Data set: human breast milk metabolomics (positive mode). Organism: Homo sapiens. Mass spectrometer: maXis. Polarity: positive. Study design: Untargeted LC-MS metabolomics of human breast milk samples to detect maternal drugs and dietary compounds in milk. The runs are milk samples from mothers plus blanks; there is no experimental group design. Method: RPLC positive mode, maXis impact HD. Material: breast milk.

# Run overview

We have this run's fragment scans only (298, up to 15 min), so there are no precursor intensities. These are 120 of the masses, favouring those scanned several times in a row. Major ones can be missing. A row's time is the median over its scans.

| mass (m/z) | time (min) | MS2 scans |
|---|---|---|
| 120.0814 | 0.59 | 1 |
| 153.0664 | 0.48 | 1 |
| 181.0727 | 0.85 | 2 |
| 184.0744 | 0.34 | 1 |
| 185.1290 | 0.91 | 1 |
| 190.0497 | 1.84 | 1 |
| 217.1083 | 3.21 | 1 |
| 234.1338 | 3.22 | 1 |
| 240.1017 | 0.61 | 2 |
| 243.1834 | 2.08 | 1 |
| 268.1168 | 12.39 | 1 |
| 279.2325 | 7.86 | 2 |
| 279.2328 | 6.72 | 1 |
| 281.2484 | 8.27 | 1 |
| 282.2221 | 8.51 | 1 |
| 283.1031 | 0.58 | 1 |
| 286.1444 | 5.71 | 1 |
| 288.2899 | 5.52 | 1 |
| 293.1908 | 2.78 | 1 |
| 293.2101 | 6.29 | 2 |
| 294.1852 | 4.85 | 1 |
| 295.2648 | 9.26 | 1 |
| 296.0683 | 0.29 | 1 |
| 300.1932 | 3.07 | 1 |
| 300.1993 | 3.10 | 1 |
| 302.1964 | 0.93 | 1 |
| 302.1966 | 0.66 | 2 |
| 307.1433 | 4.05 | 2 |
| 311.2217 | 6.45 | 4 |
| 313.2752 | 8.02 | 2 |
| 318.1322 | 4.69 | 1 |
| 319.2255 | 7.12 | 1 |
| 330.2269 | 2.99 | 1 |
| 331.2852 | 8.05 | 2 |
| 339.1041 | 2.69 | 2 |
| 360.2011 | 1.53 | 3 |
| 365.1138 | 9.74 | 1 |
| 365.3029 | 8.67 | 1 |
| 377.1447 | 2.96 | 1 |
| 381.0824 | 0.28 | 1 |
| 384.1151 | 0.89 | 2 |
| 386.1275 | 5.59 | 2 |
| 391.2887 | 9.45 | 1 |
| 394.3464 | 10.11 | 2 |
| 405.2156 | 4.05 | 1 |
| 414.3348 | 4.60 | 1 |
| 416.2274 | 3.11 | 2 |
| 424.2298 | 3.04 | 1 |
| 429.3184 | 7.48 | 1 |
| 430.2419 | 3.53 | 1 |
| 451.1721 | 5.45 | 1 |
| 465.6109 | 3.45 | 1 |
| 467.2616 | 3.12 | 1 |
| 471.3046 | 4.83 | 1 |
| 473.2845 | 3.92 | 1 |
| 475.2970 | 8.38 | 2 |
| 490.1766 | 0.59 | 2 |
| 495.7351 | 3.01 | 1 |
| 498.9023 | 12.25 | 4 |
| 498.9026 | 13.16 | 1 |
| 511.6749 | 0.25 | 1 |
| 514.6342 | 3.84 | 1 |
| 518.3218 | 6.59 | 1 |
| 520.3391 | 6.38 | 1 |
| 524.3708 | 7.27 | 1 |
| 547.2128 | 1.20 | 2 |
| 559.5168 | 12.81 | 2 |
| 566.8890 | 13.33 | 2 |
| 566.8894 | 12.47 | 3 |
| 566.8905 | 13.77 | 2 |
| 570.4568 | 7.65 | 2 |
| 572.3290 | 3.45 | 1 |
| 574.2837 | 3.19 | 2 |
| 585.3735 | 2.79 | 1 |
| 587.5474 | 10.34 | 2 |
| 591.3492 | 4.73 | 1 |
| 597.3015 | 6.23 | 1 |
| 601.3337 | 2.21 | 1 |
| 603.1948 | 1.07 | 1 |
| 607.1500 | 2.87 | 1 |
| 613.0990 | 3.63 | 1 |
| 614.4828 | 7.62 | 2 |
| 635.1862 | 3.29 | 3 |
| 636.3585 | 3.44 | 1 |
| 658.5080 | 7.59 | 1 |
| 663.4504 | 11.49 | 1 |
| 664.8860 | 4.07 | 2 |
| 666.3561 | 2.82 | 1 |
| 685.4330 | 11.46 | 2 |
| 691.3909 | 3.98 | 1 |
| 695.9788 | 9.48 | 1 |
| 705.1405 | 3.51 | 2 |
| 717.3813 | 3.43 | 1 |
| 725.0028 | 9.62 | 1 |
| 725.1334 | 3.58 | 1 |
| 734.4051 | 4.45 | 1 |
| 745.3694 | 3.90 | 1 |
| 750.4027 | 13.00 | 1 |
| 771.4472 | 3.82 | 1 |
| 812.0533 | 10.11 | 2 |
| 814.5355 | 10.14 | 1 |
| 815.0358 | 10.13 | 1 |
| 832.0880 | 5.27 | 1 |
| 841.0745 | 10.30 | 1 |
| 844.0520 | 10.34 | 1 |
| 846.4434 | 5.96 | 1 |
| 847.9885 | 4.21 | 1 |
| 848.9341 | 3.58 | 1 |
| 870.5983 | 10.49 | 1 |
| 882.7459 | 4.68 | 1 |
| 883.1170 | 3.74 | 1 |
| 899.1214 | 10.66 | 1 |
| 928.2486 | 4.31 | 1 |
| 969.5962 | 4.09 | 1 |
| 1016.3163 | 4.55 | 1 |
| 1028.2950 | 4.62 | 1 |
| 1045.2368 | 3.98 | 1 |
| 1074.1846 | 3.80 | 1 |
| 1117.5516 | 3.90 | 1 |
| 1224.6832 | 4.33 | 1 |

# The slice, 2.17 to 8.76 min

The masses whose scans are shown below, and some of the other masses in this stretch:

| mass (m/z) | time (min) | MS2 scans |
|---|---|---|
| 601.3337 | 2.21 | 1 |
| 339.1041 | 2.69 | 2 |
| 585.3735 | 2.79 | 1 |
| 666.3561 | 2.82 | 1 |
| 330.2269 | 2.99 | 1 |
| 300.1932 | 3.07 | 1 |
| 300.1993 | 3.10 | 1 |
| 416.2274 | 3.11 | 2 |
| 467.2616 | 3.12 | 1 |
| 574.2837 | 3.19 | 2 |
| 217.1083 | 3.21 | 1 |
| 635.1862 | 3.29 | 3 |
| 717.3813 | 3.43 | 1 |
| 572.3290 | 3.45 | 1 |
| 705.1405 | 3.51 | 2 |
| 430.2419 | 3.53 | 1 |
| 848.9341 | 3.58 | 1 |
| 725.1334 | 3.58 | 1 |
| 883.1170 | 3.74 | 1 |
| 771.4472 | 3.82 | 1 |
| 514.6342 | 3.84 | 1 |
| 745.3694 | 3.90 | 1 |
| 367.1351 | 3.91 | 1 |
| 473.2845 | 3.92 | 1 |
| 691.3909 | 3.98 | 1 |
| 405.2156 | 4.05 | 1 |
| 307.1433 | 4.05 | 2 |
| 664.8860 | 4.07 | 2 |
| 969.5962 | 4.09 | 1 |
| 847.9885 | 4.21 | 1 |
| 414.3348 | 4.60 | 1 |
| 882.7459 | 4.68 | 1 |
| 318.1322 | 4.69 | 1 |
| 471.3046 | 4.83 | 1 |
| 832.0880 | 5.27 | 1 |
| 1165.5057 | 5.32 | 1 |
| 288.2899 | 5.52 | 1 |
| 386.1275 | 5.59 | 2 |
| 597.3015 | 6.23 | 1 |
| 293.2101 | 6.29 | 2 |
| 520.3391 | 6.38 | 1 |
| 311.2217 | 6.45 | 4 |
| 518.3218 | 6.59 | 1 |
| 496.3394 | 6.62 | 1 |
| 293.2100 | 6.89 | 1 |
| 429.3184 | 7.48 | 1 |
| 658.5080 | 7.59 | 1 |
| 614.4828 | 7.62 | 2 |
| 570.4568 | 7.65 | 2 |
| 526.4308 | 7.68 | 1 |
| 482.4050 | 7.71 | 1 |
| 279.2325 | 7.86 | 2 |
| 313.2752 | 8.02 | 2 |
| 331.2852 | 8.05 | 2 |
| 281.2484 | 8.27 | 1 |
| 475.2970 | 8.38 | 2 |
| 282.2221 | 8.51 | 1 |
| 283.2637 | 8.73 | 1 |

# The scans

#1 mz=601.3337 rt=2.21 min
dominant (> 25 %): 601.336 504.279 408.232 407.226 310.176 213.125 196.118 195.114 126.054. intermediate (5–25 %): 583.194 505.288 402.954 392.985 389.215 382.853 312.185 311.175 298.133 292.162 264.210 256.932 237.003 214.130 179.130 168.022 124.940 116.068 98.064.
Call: [M+H]+ of C30H44N6O7; a weak lead is O=C(O)C1CCCN1C(=O)C1CCCN1C(=O)C1CCCN1C(=O)C1CCCN1C(=O)C1CCCN1C(=O)C1CCCN1 or something close to it. A better scan would help confirm this. (p = 0.69).
Fragment ions: 126.054: C6H8NO2+; 195.114: C10H15N2O2+; 213.125: C10H17N2O3+; 264.210: C15H26N3O+; 292.162: C10H22N5O5+; 312.185: C17H22N5O+; 504.279: C25H38N5O6+ loss of C5H7NO; 601.336: precursor

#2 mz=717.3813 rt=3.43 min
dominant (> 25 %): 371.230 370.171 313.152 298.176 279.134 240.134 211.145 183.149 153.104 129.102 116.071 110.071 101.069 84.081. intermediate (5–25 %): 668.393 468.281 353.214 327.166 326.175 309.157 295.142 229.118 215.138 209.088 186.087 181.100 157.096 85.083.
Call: Low-mass fragments fit 153.104 C8H13N2O+, 116.071 C5H10NO2+, 84.081 C5H10N+. Possible markers: 84.081 (lysine or pipecolate immonium).

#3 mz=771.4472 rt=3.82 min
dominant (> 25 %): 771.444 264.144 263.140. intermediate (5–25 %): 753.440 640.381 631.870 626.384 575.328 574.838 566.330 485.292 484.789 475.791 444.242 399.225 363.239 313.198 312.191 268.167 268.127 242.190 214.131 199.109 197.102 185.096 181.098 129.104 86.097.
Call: Neutral losses: H2O to 753.440. Low-mass fragments fit 86.097 C5H12N+.

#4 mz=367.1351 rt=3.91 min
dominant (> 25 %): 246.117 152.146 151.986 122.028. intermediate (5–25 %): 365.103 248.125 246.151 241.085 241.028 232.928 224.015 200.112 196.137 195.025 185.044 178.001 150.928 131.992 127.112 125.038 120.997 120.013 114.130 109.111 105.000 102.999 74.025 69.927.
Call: Tentative composition C14H27N2O5S2+. (p = 0.55). Class: Carboxylic acids and derivatives.
Possible structures for C14H26N2O5S2 [M+H]+ (probability): CCCCCCCC(=O)NC(CSSCC(N)C(=O)O)C(=O)O 0.07; CCCCCCCC(=O)C(N)(CSSCC(N)C(=O)O)C(=O)O 0.06; CCCCCCCC(=O)OC(=O)C(N)CSSCC(N)C(=O)O 0.06; something else 0.81
Fragment ions: 74.025: C2H4NO2+; 105.000: C3H5O2S+; 120.013: C3H6NO2S+; 120.997: C3H5O3S+; 122.028: C3H8NO2S+; 127.112: C8H15O+; 200.112: C10H18NOS+; 246.117: C11H20NO3S+; 246.151: C12H24NO2S+

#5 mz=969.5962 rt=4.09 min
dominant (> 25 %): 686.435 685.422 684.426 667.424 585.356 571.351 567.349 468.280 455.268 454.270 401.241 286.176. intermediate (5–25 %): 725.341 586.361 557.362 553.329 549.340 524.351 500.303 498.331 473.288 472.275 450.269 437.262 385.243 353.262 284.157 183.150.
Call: Tentative composition C45H81N10O13+. (p = 0.55).
Fragment ions: 183.150: C10H19N2O+

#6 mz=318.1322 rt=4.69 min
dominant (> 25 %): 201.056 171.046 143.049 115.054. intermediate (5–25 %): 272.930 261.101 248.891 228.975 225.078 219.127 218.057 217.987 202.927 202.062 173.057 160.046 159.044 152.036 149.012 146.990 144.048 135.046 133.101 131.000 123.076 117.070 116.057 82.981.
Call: Ion C17H20NO5+, likely [M+H]+ of C17H19NO5; structure open. (p = 0.89).
Possible structures for C17H19NO5 [M+H]+ (probability): CC(C)C(NC(=O)C=CC=Cc1ccc2c(c1)OCO2)C(=O)O 0.34; something else 0.66
Fragment ions: 115.054: C9H7+; 117.070: C9H9+; 133.101: C10H13+; 143.049: C10H7O+; 152.036: C7H6NO3+; 159.044: C10H7O2+; 171.046: C11H7O2+; 201.056: C12H9O3+

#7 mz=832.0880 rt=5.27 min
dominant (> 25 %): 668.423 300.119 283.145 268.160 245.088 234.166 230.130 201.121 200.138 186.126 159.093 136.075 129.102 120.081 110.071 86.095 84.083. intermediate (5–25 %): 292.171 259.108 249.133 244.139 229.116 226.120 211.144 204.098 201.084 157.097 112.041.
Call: Low-mass fragments fit 120.081 C8H10N+, 112.041 C5H6NO2+, 86.095 C5H12N+. Possible markers: 120.081 (phenylalanine immonium), 86.095 (leucine or isoleucine immonium).

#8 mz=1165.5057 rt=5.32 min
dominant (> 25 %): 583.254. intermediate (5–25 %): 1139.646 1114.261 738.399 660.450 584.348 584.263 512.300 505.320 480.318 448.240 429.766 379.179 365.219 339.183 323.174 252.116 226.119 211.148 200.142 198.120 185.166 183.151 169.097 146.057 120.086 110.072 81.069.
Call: Tentative composition C66H69N8O12+. (p = 0.66).
Fragment ions: 81.069: C6H9+; 110.072: C5H8N3+; 146.057: C4H8N3O3+; 169.097: C8H13N2O2+; 183.151: C10H19N2O+; 185.166: C10H21N2O+; 200.142: C14H18N+; 211.148: C16H19+; 226.119: C10H16N3O3+

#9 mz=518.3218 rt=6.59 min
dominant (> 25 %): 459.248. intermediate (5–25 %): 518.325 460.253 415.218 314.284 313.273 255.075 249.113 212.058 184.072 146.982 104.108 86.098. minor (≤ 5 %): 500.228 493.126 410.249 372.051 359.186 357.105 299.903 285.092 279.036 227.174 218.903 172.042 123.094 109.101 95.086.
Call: [M+Na]+ of LPC 16:0, C24H50NO7P. (p = 0.90).
Fragment ions: 95.086: C7H11+; 104.108: C5H14NO+; 109.101: C8H13+; 146.982: C2H5NaO4P+; 249.113: C14H17O4+; 313.273: C19H37O3+; 459.248: C21H41NaO7P+ loss of C3H9N; 518.325: precursor

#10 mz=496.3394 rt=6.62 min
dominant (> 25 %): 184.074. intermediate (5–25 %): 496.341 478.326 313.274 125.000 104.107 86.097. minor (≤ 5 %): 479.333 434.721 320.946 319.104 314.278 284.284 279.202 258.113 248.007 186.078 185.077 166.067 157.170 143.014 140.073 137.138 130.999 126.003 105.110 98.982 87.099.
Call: Appears at about the same time as scan 9, and the two masses fit one molecule, C24H50NO7P, as [M+Na]+ there and [M+H]+ here. lysophosphatidylcholine; LPC 16:0; C24H50NO7P; [M+H]+.
Fragment ions: 86.097: C5H12N+; 104.107: C5H14NO+; 125.000: C2H6O4P+; 184.074: C5H15NO4P+; 313.274: C19H37O3+; 478.326: C24H49NO6P+ loss of H2O; 496.341: precursor

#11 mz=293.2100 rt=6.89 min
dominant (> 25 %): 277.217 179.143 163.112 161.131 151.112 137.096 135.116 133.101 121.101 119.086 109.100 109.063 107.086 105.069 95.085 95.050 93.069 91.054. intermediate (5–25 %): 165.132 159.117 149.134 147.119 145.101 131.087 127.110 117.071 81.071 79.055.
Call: Tentative composition C18H29O3+. (p = 0.53).
Fragment ions: 79.055: C6H7+; 81.071: C6H9+; 91.054: C7H7+; 93.069: C7H9+; 95.050: C6H7O+; 95.085: C7H11+; 105.069: C8H9+; 107.086: C8H11+; 109.063: C7H9O+; 109.100: C8H13+; 117.071: C9H9+; 119.086: C9H11+; 121.101: C9H13+; 131.087: C10H11+; 133.101: C10H13+; 135.116: C10H15+; 137.096: C9H13O+; 145.101: C11H13+; 149.134: C11H17+; 151.112: C10H15O+; 159.117: C12H15+; 161.131: C12H17+; 163.112: C11H15O+; 179.143: C12H19O+

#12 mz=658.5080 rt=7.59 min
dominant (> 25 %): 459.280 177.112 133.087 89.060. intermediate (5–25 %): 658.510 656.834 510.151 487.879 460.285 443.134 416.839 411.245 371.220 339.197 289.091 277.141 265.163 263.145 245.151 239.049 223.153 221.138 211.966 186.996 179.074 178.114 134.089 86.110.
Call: Tentative composition C33H72NO11+. A better scan would help confirm this. (p = 0.68).
Possible structures for C33H68O11 [M+NH4]+ (probability): C13-Alcohol-10-ethoxylate, CCCCCCCCCCCCCOCCOCCOCCOCCOCCOCCOCCOCCOCCOCCO 0.24; something else 0.76
Fragment ions: 89.060: C4H9O2+; 133.087: C6H13O3+; 177.112: C8H17O4+; 221.138: C10H21O5+; 223.153: C10H23O5+; 263.145: C19H19O+; 265.163: C12H25O6+; 459.280: C20H43O11+; 658.510: precursor

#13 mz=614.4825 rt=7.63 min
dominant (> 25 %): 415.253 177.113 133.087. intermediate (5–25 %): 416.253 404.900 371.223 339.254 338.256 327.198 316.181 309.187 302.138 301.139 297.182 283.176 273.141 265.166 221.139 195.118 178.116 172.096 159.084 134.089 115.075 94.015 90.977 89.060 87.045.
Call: Ion C31H68NO10+, likely [M+NH4]+ of C31H64O10; structure open. A better scan would help confirm this. (p = 0.70).
Possible structures for C31H64O10 [M+NH4]+ (probability): CCCCCCCCCCCCCOCCOCCOCCOCCOCCOCCOCCOCCOCCO 0.23; CC(C)CCCCCCCCCCOCCOCCOCCOCCOCCOCCOCCOCCOCCO 0.04; something else 0.73
Fragment ions: 87.045: C4H7O2+; 89.060: C4H9O2+; 115.075: C6H11O2+; 133.087: C6H13O3+; 172.096: C8H14NO3+; 177.113: C8H17O4+; 195.118: C15H15+; 221.139: C10H21O5+; 265.166: C12H25O6+; 283.176: C12H27O7+; 338.256: C16H36NO6+; 415.253: C18H39O10+; 416.253: C17H38NO10+

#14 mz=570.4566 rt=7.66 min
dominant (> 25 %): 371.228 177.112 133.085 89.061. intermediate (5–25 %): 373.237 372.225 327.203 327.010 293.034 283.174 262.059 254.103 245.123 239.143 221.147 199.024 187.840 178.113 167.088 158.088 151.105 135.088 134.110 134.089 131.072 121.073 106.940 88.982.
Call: Ion C29H64NO9+, likely [M+NH4]+ of C29H60O9; structure open. (p = 0.84). Class: Organooxygen compounds. A better scan would help confirm this.
Possible structures for C29H60O9 [M+NH4]+ (probability): CCCCCCCCCCCC(C)OCCOCCOCCOCCOCCOCCOCCOCCO 0.22; CCCCCCCCCCCCCOCCOCCOCCOCCOCCOCCOCCOCCO 0.15; something else 0.63
Fragment ions: 89.061: C4H9O2+; 131.072: C6H11O3+; 133.085: C6H13O3+; 167.088: C13H11+; 177.112: C8H17O4+; 239.143: C17H19O+; 283.174: C12H27O7+; 327.203: C14H31O8+; 371.228: C16H35O9+; 372.225: C15H34NO9+

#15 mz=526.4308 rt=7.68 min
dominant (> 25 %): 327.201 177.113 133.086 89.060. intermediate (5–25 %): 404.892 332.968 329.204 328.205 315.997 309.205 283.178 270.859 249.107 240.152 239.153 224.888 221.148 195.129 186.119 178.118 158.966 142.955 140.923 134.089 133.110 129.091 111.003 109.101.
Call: Ion C27H60NO8+, likely [M+NH4]+ of C27H56O8; structure open. (p = 0.91). Class: Organooxygen compounds. A better scan would help confirm this.
Possible structures for C27H56O8 [M+NH4]+ (probability): CCCCCCCCCCCCCOCCOCCOCCOCCOCCOCCOCCO 0.15; CCCCCCCCCCCC(C)OCCOCCOCCOCCOCCOCCOCCO (in silico) 0.08; something else 0.77
Fragment ions: 109.101: C8H13+; 129.091: C7H13O2+; 327.201: C14H31O8+

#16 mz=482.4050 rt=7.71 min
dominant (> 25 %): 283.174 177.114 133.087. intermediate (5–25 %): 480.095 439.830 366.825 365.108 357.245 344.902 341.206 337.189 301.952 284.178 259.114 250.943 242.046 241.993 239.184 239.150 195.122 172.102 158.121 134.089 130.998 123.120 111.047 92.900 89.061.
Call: Tentative composition C25H56NO7+. This spectrum alone may not be enough to confirm it. (p = 0.58).
Possible structures for C25H52O7 [M+NH4]+ (probability): CCCCCCCCCCCCCOCCOCCOCCOCCOCCOCCO 0.14; CCCCCCCCCCCC(C)OCCOCCOCCOCCOCCOCCO (in silico) 0.03; something else 0.83
Fragment ions: 195.122: C8H19O5+; 239.150: C10H23O6+; 283.174: C12H27O7+

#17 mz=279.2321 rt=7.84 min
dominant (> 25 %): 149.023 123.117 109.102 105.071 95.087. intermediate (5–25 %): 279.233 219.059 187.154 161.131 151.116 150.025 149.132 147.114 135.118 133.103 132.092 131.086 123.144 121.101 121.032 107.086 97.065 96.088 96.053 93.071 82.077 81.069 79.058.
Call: Ion formula C18H31O2+; adduct and structure open. (p = 0.99).
Fragment ions: 81.069: C6H9+; 93.071: C7H9+; 95.087: C7H11+; 97.065: C6H9O+; 105.071: C8H9+; 107.086: C8H11+; 109.102: C8H13+; 121.101: C9H13+; 123.117: C9H15+; 131.086: C10H11+; 133.103: C10H13+; 135.118: C10H15+; 149.132: C11H17+; 279.233: precursor

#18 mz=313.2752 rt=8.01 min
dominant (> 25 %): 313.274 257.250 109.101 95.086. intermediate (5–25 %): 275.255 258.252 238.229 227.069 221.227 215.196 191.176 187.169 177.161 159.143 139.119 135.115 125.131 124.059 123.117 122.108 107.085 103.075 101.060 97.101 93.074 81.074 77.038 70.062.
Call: Tentative composition C19H37O3+. (p = 0.84).
Fragment ions: 77.038: C6H5+; 95.086: C7H11+; 97.101: C7H13+; 101.060: C5H9O2+; 103.075: C5H11O2+; 107.085: C8H11+; 109.101: C8H13+; 123.117: C9H15+; 125.131: C9H17+; 187.169: C11H23O2+; 221.227: C16H29+ loss of C3H8O3; 257.250: C16H33O2+ loss of C3H4O; 313.274: precursor

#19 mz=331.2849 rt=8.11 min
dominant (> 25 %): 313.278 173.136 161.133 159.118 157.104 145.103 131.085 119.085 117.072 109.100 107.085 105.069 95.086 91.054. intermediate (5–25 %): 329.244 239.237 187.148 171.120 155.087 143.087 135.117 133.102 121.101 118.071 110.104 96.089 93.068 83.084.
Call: Tentative composition C19H39O4+. (p = 0.55).
Fragment ions: 91.054: C7H7+; 95.086: C7H11+; 105.069: C8H9+; 107.085: C8H11+; 109.100: C8H13+; 117.072: C9H9+; 119.085: C9H11+; 121.101: C9H13+; 131.085: C10H11+; 133.102: C10H13+; 135.117: C10H15+; 145.103: C11H13+; 159.118: C12H15+; 161.133: C12H17+; 239.237: C16H31O+ loss of C3H8O3; 313.278: C19H37O3+ loss of H2O

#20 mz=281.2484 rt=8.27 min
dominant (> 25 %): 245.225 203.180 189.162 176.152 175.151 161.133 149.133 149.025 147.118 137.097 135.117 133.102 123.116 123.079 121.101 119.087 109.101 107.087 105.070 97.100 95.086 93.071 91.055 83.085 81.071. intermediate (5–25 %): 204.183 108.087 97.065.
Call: Ion formula C18H33O2+; adduct and structure open. (p = 1.00). Class: Fatty Acyls.
Fragment ions: 81.071: C6H9+; 83.085: C6H11+; 91.055: C7H7+; 93.071: C7H9+; 95.086: C7H11+; 97.065: C6H9O+; 97.100: C7H13+; 105.070: C8H9+; 107.087: C8H11+; 109.101: C8H13+; 119.087: C9H11+; 121.101: C9H13+; 123.116: C9H15+; 133.102: C10H13+; 135.117: C10H15+; 137.097: C9H13O+; 147.118: C11H15+; 149.133: C11H17+; 203.180: C15H23+; 245.225: C18H29+ loss of 2 H2O

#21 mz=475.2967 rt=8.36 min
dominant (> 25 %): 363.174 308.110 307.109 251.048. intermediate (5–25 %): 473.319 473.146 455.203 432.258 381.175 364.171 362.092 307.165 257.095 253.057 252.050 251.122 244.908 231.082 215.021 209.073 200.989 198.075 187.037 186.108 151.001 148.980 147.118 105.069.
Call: Tentative composition C28H44O4P+. (p = 0.53). Class: Organic phosphoric acids and derivatives.
Possible structures for C28H43O4P [M+H]+ (probability): CC(C)(C)CC(C)(C)c1ccc(OP(=O)(O)Oc2ccc(C(C)(C)CC(C)(C)C)cc2)cc1 0.39; something else 0.61
Fragment ions: 105.069: C8H9+; 147.118: C11H15+; 231.082: C17H11O+; 307.109: C16H20O4P+; 363.174: C20H28O4P+

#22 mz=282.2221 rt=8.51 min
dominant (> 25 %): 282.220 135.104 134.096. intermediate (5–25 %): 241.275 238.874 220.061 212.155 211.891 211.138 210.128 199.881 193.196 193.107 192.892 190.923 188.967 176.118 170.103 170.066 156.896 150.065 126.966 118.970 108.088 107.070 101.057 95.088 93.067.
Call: Tentative composition C20H28N+. (p = 0.55).
Fragment ions: 134.096: C9H12N+; 193.196: C14H25+ loss of C6H3N; 210.128: C15H16N+ loss of C5H12; 282.220: precursor

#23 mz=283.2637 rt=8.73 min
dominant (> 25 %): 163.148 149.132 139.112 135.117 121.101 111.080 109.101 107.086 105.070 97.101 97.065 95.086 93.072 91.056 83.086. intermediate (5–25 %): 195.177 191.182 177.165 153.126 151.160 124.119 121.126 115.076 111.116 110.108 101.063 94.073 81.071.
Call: Ion C18H35O2+, likely [M+H]+ of C18H34O2; structure open. (p = 0.84).
Fragment ions: 81.071: C6H9+; 83.086: C6H11+; 91.056: C7H7+; 95.086: C7H11+; 97.065: C6H9O+; 97.101: C7H13+; 105.070: C8H9+; 107.086: C8H11+; 109.101: C8H13+; 111.080: C7H11O+; 111.116: C8H15+; 115.076: C6H11O2+; 121.101: C9H13+; 135.117: C10H15+; 139.112: C9H15O+; 149.132: C11H17+

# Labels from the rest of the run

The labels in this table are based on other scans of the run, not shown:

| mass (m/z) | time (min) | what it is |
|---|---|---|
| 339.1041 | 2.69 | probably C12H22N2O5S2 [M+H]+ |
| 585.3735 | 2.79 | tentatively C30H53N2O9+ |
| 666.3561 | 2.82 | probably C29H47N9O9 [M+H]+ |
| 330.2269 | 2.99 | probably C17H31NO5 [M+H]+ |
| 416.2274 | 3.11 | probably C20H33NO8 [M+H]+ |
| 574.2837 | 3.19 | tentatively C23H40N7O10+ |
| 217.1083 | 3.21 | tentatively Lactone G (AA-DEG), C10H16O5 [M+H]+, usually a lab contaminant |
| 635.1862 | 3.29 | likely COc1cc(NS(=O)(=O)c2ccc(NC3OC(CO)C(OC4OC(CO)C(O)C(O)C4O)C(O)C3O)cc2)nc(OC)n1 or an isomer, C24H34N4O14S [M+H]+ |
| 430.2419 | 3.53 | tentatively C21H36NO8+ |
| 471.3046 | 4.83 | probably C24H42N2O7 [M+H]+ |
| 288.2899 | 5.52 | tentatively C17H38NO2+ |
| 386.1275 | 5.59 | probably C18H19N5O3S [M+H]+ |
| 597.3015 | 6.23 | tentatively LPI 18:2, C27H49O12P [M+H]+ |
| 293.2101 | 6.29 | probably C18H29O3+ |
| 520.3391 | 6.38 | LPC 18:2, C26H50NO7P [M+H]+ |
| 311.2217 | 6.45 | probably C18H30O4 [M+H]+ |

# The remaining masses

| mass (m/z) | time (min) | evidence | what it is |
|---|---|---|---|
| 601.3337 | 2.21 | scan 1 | tentatively O=C(O)C1CCCN1C(=O)C1CCCN1C(=O)C1CCCN1C(=O)C1CCCN1C(=O)C1CCCN1C(=O)C1CCCN1 or an isomer, C30H44N6O7 [M+H]+, usually a lab contaminant |
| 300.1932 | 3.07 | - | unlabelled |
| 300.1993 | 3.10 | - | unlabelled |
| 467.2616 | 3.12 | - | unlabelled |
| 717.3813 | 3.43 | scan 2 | unlabelled |
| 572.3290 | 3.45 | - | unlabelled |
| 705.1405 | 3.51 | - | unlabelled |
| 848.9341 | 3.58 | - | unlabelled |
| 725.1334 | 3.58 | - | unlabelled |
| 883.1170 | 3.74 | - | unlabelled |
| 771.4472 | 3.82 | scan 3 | unlabelled |
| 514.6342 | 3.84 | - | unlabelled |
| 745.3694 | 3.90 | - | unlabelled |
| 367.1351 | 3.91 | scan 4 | tentatively C14H27N2O5S2+ |
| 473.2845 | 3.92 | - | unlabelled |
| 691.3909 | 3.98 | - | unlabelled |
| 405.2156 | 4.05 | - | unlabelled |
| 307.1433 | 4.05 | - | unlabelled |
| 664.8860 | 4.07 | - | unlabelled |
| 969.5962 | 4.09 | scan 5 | tentatively C45H81N10O13+ |
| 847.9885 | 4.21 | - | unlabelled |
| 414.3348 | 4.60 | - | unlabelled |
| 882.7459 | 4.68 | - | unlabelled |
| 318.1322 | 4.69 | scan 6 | probably C17H19NO5 [M+H]+ |
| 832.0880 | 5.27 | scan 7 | unlabelled |
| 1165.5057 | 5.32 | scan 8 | tentatively C66H69N8O12+ |
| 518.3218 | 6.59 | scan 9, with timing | probably [M+Na]+ of the molecule that gives 496.3394 (LPC 16:0) |
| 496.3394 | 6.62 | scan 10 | LPC 16:0, C24H50NO7P [M+H]+ |
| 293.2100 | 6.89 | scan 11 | tentatively C18H29O3+ |
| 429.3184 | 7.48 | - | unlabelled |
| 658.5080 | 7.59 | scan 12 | tentatively C33H72NO11+, in a PEG-type series, so probably a contaminant |
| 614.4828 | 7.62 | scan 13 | probably C31H64O10 [M+NH4]+, in a PEG-type series, so probably a contaminant |
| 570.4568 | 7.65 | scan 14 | probably C29H60O9 [M+NH4]+, in a PEG-type series, so probably a contaminant |
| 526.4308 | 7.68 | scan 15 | probably C27H56O8 [M+NH4]+, in a PEG-type series, so probably a contaminant |
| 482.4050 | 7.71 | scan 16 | tentatively C25H56NO7+, in a PEG-type series, so probably a contaminant |
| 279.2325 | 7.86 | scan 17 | C18H31O2+ |
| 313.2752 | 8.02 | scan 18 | tentatively C19H37O3+ |
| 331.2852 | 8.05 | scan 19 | tentatively C19H39O4+ |
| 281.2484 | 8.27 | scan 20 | C18H33O2+ |
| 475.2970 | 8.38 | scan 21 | tentatively C28H44O4P+ |
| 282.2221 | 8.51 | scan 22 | tentatively C20H28N+ |
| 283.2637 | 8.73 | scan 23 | probably C18H34O2 [M+H]+ |

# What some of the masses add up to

- At 6.62 min, 2 masses probably come from one molecule, LPC 16:0 (C24H50NO7P): 496.3394 [M+H]+ and 518.3218 [M+Na]+.